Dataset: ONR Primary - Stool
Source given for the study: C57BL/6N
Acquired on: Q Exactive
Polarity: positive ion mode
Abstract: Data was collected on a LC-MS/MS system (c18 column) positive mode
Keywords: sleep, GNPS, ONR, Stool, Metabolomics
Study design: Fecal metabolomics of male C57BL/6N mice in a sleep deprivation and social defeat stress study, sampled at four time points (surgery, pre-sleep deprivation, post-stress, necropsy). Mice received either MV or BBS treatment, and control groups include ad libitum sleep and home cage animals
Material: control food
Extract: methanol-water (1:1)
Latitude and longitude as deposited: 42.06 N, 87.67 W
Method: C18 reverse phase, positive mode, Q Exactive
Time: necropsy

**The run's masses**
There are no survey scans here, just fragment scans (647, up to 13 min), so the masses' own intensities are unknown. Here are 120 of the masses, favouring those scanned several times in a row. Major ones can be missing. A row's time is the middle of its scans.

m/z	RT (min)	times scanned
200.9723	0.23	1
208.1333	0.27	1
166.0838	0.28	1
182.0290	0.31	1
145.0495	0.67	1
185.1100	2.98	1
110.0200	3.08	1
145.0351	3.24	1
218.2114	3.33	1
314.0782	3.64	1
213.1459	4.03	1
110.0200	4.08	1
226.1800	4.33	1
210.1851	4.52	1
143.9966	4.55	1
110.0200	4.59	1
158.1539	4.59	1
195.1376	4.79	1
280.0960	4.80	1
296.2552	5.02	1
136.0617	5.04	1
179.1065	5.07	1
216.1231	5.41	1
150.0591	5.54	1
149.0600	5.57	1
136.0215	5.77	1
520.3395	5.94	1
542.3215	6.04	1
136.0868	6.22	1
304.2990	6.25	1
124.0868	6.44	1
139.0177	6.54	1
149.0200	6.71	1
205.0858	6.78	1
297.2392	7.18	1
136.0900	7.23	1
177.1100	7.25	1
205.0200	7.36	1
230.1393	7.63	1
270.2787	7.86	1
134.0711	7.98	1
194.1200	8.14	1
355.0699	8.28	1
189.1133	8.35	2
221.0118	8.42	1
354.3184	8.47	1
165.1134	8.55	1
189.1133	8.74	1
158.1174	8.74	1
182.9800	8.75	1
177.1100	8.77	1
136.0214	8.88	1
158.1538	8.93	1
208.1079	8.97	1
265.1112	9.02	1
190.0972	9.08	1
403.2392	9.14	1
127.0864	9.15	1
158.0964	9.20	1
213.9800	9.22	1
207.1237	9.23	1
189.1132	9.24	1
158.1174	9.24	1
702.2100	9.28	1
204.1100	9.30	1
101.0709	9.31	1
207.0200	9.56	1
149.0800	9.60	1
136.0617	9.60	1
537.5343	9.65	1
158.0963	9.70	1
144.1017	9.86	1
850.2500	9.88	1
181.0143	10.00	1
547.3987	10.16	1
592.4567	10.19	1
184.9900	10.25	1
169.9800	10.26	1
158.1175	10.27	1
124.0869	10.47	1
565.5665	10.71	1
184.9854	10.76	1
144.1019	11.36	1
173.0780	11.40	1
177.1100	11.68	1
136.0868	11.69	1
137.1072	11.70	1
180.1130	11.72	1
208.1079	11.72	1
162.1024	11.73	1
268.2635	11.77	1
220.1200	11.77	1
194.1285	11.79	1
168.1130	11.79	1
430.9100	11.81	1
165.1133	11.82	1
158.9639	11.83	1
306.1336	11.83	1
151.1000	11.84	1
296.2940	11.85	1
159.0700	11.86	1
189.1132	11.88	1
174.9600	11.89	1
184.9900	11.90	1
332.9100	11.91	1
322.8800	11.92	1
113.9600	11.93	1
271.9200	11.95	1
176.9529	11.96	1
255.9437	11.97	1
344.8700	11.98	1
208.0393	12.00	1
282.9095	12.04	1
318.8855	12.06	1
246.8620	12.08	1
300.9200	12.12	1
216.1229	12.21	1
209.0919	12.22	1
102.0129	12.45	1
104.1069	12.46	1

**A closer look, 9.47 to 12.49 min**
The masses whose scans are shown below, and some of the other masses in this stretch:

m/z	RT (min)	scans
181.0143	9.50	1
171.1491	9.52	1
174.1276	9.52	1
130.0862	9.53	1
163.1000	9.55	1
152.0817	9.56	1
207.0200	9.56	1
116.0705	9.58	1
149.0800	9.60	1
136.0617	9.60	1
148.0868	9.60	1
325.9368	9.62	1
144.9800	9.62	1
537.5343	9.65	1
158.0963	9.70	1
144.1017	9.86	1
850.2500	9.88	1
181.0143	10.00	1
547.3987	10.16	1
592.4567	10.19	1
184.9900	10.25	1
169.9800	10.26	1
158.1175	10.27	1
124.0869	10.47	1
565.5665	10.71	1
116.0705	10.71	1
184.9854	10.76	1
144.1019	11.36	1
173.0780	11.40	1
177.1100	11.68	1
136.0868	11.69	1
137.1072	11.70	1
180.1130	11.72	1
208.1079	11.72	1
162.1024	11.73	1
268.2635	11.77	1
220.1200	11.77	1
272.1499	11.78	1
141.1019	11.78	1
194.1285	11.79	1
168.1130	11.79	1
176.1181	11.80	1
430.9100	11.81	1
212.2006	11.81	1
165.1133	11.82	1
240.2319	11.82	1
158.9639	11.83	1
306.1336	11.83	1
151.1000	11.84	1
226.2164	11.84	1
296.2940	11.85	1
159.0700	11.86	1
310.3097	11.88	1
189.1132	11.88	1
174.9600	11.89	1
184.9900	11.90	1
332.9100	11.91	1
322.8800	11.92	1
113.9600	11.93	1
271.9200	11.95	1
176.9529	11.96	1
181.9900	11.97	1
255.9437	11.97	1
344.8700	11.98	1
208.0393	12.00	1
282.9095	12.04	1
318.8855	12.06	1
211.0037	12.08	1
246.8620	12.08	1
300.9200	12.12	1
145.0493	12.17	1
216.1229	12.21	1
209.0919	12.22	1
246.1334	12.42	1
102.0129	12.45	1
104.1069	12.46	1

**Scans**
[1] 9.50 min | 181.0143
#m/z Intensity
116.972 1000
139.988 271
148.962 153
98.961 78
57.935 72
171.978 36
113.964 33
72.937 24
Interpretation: Reads as inorganic or metal-containing ion.

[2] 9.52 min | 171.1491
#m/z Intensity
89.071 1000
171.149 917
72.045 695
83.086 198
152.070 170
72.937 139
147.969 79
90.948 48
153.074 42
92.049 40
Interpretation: Assigned ions: 89.071 C3H9N2O+, 83.086 C6H11+, 72.045 C3H6NO+. [M+H]+ of C9H18N2O; best candidate, uncertain: 3-Cyclohexyl-1,1-dimethylurea, CN(C)C(=O)NC1CCCCC1.
Chance of each structure for C9H18N2O [M+H]+:
- 3-Cyclohexyl-1,1-dimethylurea, CN(C)C(=O)NC1CCCCC1 0.58
- none of these 0.42

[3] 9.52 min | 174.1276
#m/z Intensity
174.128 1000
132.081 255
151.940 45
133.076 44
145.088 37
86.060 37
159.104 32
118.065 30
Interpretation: Precursor loses C3H6 to 132.081, C4H8 to 118.065. Assigned product ions: 132.081 C9H10N+, 118.065 C8H8N+. [M+H]+ of C12H15N; best candidate, uncertain: 2,2,4-Trimethyl-1,2-dihydroquinoline, CC1=CC(C)(C)Nc2ccccc21.
Chance of each structure for C12H15N [M+H]+:
- 2,2,4-Trimethyl-1,2-dihydroquinoline, CC1=CC(C)(C)Nc2ccccc21 0.62
- none of these 0.38

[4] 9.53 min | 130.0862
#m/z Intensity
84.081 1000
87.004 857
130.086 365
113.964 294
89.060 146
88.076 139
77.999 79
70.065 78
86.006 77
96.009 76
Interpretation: Precursor loses C2H2O to 88.076, CH2O2 to 84.081. Fragments: 89.060 C4H9O2+, 88.076 C4H10NO+, 84.081 C5H10N+, 70.065 C4H8N+. Ion C6H12NO2+, likely [M+H]+ of C6H11NO2; structure open.
Chance of each structure for C6H11NO2 [M+H]+:
- Pipecolic acid, O=C(O)C1CCCCN1 0.49
- none of these 0.51

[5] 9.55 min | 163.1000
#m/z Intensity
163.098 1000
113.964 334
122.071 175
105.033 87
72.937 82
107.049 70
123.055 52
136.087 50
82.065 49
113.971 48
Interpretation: No formula scored well. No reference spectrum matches.

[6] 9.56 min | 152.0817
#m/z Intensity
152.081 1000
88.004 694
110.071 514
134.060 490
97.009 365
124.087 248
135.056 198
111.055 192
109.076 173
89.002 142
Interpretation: Precursor loses NH3 to 135.056, CO to 124.087, C2H2O to 110.071, HNCO to 109.076. Fragments: 135.056 C7H7N2O+, 124.087 C6H10N3+, 110.071 C5H8N3+. Best ion formula, uncertain: C7H10N3O+.

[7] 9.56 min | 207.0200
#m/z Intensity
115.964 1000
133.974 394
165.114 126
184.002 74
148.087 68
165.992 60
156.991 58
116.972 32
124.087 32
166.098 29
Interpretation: Reads as inorganic or metal-containing ion. A better scan would help confirm this.

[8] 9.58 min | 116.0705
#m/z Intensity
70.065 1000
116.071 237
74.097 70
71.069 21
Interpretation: Ion C5H10NO2+, likely [M+H]+ of C5H9NO2; structure open. Class: Carboxylic acids and derivatives.
Chance of each structure for C5H9NO2 [M+H]+:
- Proline, O=C(O)C1CCCN1 0.41
- 2-amino-3-methylbut-3-enoic acid, C=C(C)C(N)C(=O)O 0.05
- Allylglycine, C=CCC(N)C(=O)O 0.03
- none of these 0.51

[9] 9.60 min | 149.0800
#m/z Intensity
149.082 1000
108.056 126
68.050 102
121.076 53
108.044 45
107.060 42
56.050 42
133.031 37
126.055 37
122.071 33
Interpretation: Small ions: 68.050 C4H6N+, 56.050 C3H6N+. No formula scored well. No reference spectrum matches.

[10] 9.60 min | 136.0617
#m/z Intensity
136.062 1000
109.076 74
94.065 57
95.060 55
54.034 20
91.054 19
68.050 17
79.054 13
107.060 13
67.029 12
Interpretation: Best ion formula, uncertain: C5H6N5+. A better scan would help confirm this.

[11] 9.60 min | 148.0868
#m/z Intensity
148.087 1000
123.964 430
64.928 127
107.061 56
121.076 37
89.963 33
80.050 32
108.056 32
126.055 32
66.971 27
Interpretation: Peaks explained: 121.076 C7H9N2+, 107.061 C6H7N2+, 80.050 C5H6N+. Ion C8H10N3+, likely [M+H]+ of C8H9N3; structure open.

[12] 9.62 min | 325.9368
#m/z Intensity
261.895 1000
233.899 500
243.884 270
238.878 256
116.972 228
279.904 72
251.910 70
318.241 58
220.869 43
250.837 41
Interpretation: Reads as inorganic or metal-containing ion.

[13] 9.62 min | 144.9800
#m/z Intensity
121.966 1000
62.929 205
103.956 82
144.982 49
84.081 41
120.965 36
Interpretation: Reads as inorganic or metal-containing ion. A better scan would help confirm this.

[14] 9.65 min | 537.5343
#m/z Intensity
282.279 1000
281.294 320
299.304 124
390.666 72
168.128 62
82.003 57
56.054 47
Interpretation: [M+H]+ of C34H68N2O2; probably N-[2-(hexadecanoylamino)ethyl]hexadecanamide, CCCCCCCCCCCCCCCC(=O)NCCNC(=O)CCCCCCCCCCCCCCC or a near isomer. Class: Fatty Acyls.

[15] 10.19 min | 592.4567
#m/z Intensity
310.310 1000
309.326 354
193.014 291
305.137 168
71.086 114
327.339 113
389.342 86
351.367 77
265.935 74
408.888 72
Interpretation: Best ion formula, uncertain: C35H62NO6+. This spectrum alone may not be enough to confirm it.

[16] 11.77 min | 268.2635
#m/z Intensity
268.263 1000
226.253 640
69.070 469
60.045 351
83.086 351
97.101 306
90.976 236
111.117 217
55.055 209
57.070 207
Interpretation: Fragment formulas: 226.253 C15H32N+, 83.086 C6H11+, 69.070 C5H9+, 60.045 C2H6NO+. Best ion formula, uncertain: C17H34NO+.

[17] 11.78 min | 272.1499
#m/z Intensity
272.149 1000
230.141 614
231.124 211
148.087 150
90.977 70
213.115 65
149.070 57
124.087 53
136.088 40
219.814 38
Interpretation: Ion formula C14H18N5O+; adduct and structure open. This ion alone may not settle the call.

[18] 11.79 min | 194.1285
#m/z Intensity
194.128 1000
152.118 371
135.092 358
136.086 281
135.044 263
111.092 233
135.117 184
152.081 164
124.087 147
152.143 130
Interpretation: Assigned product ions: 152.118 C8H14N3+, 152.081 C7H10N3O+, 136.086 C7H10N3+, 135.092 C8H11N2+, 124.087 C6H10N3+, 111.092 C6H11N2+. Best ion formula, uncertain: C10H16N3O+.

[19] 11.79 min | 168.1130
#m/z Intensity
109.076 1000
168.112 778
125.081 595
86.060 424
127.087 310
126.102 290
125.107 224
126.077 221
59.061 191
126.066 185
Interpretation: Assigned product ions: 127.087 C6H11N2O+, 126.102 C6H12N3+, 125.107 C7H13N2+, 109.076 C6H9N2+, 86.060 C4H8NO+, 59.061 C2H7N2+. Ion formula C8H14N3O+; adduct and structure open.

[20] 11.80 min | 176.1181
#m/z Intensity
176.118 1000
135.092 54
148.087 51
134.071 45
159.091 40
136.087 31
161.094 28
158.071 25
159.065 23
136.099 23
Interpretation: Peaks explained: 148.087 C8H10N3+, 135.092 C8H11N2+. Ion formula C10H14N3+; adduct and structure open.

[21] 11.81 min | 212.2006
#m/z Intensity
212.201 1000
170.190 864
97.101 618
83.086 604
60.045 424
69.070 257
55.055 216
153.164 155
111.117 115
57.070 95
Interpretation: Assigned ions: 170.190 C11H24N+, 97.101 C7H13+. Ion formula C13H26NO+; adduct and structure open.

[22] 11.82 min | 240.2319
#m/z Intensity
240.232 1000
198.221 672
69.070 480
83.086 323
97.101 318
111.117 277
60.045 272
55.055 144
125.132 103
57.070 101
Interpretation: Peaks explained: 198.221 C13H28N+, 83.086 C6H11+, 69.070 C5H9+. Ion formula C15H30NO+; adduct and structure open.

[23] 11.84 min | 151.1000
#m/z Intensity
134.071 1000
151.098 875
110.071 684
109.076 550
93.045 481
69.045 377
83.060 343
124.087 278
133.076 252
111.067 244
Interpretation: Assigned product ions: 134.071 C7H8N3+, 110.071 C5H8N3+. Ion formula C7H11N4+; adduct and structure open.

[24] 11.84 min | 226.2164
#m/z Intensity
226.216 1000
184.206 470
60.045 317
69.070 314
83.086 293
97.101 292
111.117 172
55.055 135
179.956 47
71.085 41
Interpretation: Fragment formulas: 184.206 C12H26N+, 69.070 C5H9+, 60.045 C2H6NO+. Ion formula C14H28NO+; adduct and structure open.

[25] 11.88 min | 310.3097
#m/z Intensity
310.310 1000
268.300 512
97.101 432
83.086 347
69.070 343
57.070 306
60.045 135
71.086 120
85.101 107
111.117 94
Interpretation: Peaks explained: 268.300 C18H38N+, 97.101 C7H13+, 83.086 C6H11+. Ion formula C20H40NO+; adduct and structure open.

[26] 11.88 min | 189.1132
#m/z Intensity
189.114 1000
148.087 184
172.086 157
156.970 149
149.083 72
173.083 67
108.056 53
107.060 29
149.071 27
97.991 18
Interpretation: Fragment formulas: 172.086 C10H10N3+, 148.087 C8H10N3+. Ion formula C10H13N4+; adduct and structure open.

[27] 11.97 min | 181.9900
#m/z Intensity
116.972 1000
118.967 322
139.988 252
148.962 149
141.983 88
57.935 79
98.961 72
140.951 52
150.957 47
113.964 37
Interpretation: Reads as inorganic or metal-containing ion.

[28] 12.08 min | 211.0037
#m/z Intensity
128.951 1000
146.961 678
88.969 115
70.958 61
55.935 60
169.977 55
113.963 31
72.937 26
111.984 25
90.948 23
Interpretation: Reads as inorganic or metal-containing ion.

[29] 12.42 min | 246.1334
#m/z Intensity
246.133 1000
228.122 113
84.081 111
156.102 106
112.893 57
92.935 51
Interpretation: Fragments: 228.122 C11H18NO4+, 84.081 C5H10N+. Ion C11H20NO5+, likely [M+H]+ of C11H19NO5; structure open.
Chance of each structure for C11H19NO5 [M+H]+:
- CC(=O)NC1C(C(C)C)OC2(CO)OC1C2O 0.08
- 3-(4-carbamoyl-2-methylhexanoyl)oxypropanoic acid, CCC(CC(C)C(=O)OCCC(=O)O)C(N)=O 0.04
- none of these 0.88

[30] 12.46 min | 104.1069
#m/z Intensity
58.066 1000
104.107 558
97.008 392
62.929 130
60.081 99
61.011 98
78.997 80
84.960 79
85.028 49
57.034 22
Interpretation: Precursor loses C2H6O to 58.066. Tentatively Choline, C[N+](C)(C)CCO or a related isomer (C5H14NO, [M]+). Class: Organonitrogen compounds.
Chance of each structure for C5H14NO [M]+:
- Choline, C[N+](C)(C)CCO 0.44
- none of these 0.56

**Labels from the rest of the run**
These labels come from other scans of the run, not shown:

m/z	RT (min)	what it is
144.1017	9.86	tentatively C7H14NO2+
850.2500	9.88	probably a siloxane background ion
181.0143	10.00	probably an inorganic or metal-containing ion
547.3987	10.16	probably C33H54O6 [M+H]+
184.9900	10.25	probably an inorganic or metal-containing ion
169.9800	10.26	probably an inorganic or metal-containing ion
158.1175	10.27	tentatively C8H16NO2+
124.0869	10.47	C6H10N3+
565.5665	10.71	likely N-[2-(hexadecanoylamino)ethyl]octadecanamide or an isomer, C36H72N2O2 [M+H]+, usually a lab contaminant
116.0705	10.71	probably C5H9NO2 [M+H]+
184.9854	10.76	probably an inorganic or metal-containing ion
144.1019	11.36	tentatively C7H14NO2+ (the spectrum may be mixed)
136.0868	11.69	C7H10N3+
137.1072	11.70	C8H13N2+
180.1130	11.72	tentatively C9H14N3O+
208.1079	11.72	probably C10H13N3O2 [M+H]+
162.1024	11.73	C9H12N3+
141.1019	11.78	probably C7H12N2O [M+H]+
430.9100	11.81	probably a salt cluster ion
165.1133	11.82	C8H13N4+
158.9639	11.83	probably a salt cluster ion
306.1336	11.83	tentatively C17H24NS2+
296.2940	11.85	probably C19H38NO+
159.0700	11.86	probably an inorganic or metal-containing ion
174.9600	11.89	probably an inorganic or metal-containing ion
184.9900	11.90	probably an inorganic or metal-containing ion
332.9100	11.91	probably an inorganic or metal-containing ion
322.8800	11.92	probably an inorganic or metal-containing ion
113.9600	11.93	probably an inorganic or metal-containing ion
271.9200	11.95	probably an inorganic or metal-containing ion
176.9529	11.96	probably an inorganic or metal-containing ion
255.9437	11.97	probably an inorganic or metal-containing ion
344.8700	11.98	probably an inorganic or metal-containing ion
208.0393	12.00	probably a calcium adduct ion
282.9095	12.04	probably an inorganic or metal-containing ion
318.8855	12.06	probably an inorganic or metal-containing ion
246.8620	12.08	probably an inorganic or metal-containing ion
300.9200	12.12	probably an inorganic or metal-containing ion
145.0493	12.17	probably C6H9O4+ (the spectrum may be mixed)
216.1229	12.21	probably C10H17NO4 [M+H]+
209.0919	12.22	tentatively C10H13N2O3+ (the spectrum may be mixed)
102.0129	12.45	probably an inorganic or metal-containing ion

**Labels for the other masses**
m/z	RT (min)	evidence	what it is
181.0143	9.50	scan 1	probably an inorganic or metal-containing ion
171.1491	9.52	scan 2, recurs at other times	tentatively 3-Cyclohexyl-1,1-dimethylurea, C9H18N2O [M+H]+ (perhaps background, or a peak's tail)
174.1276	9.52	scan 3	tentatively 2,2,4-Trimethyl-1,2-dihydroquinoline, C12H15N [M+H]+, usually a lab contaminant
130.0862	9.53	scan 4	probably C6H11NO2 [M+H]+
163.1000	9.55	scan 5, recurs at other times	not assigned (perhaps background, or a peak's tail)
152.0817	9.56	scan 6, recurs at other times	tentatively C7H10N3O+ (perhaps background, or a peak's tail)
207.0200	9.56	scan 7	probably an inorganic or metal-containing ion
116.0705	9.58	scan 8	probably C5H9NO2 [M+H]+
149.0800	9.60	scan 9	not assigned
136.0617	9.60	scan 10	tentatively C5H6N5+
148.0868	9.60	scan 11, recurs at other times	probably C8H9N3 [M+H]+ (perhaps background, or a peak's tail)
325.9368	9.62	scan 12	probably an inorganic or metal-containing ion
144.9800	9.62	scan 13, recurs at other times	probably an inorganic or metal-containing ion (perhaps background, or a peak's tail)
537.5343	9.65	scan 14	likely N-[2-(hexadecanoylamino)ethyl]hexadecanamide or an isomer, C34H68N2O2 [M+H]+, usually a lab contaminant
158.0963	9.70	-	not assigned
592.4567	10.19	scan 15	tentatively C35H62NO6+
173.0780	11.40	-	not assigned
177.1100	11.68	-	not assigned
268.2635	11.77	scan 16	tentatively C17H34NO+
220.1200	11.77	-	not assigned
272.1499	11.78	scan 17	probably C14H18N5O+
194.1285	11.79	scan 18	tentatively C10H16N3O+
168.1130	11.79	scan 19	C8H14N3O+
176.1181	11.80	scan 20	C10H14N3+
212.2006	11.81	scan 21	C13H26NO+
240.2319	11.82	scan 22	C15H30NO+
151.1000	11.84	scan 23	C7H11N4+
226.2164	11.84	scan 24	C14H28NO+
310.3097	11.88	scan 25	C20H40NO+
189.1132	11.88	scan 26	C10H13N4+
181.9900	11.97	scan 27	probably an inorganic or metal-containing ion
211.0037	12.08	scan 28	probably an inorganic or metal-containing ion
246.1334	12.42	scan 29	probably C11H19NO5 [M+H]+
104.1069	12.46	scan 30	tentatively Choline or an isomer, C5H14NO [M]+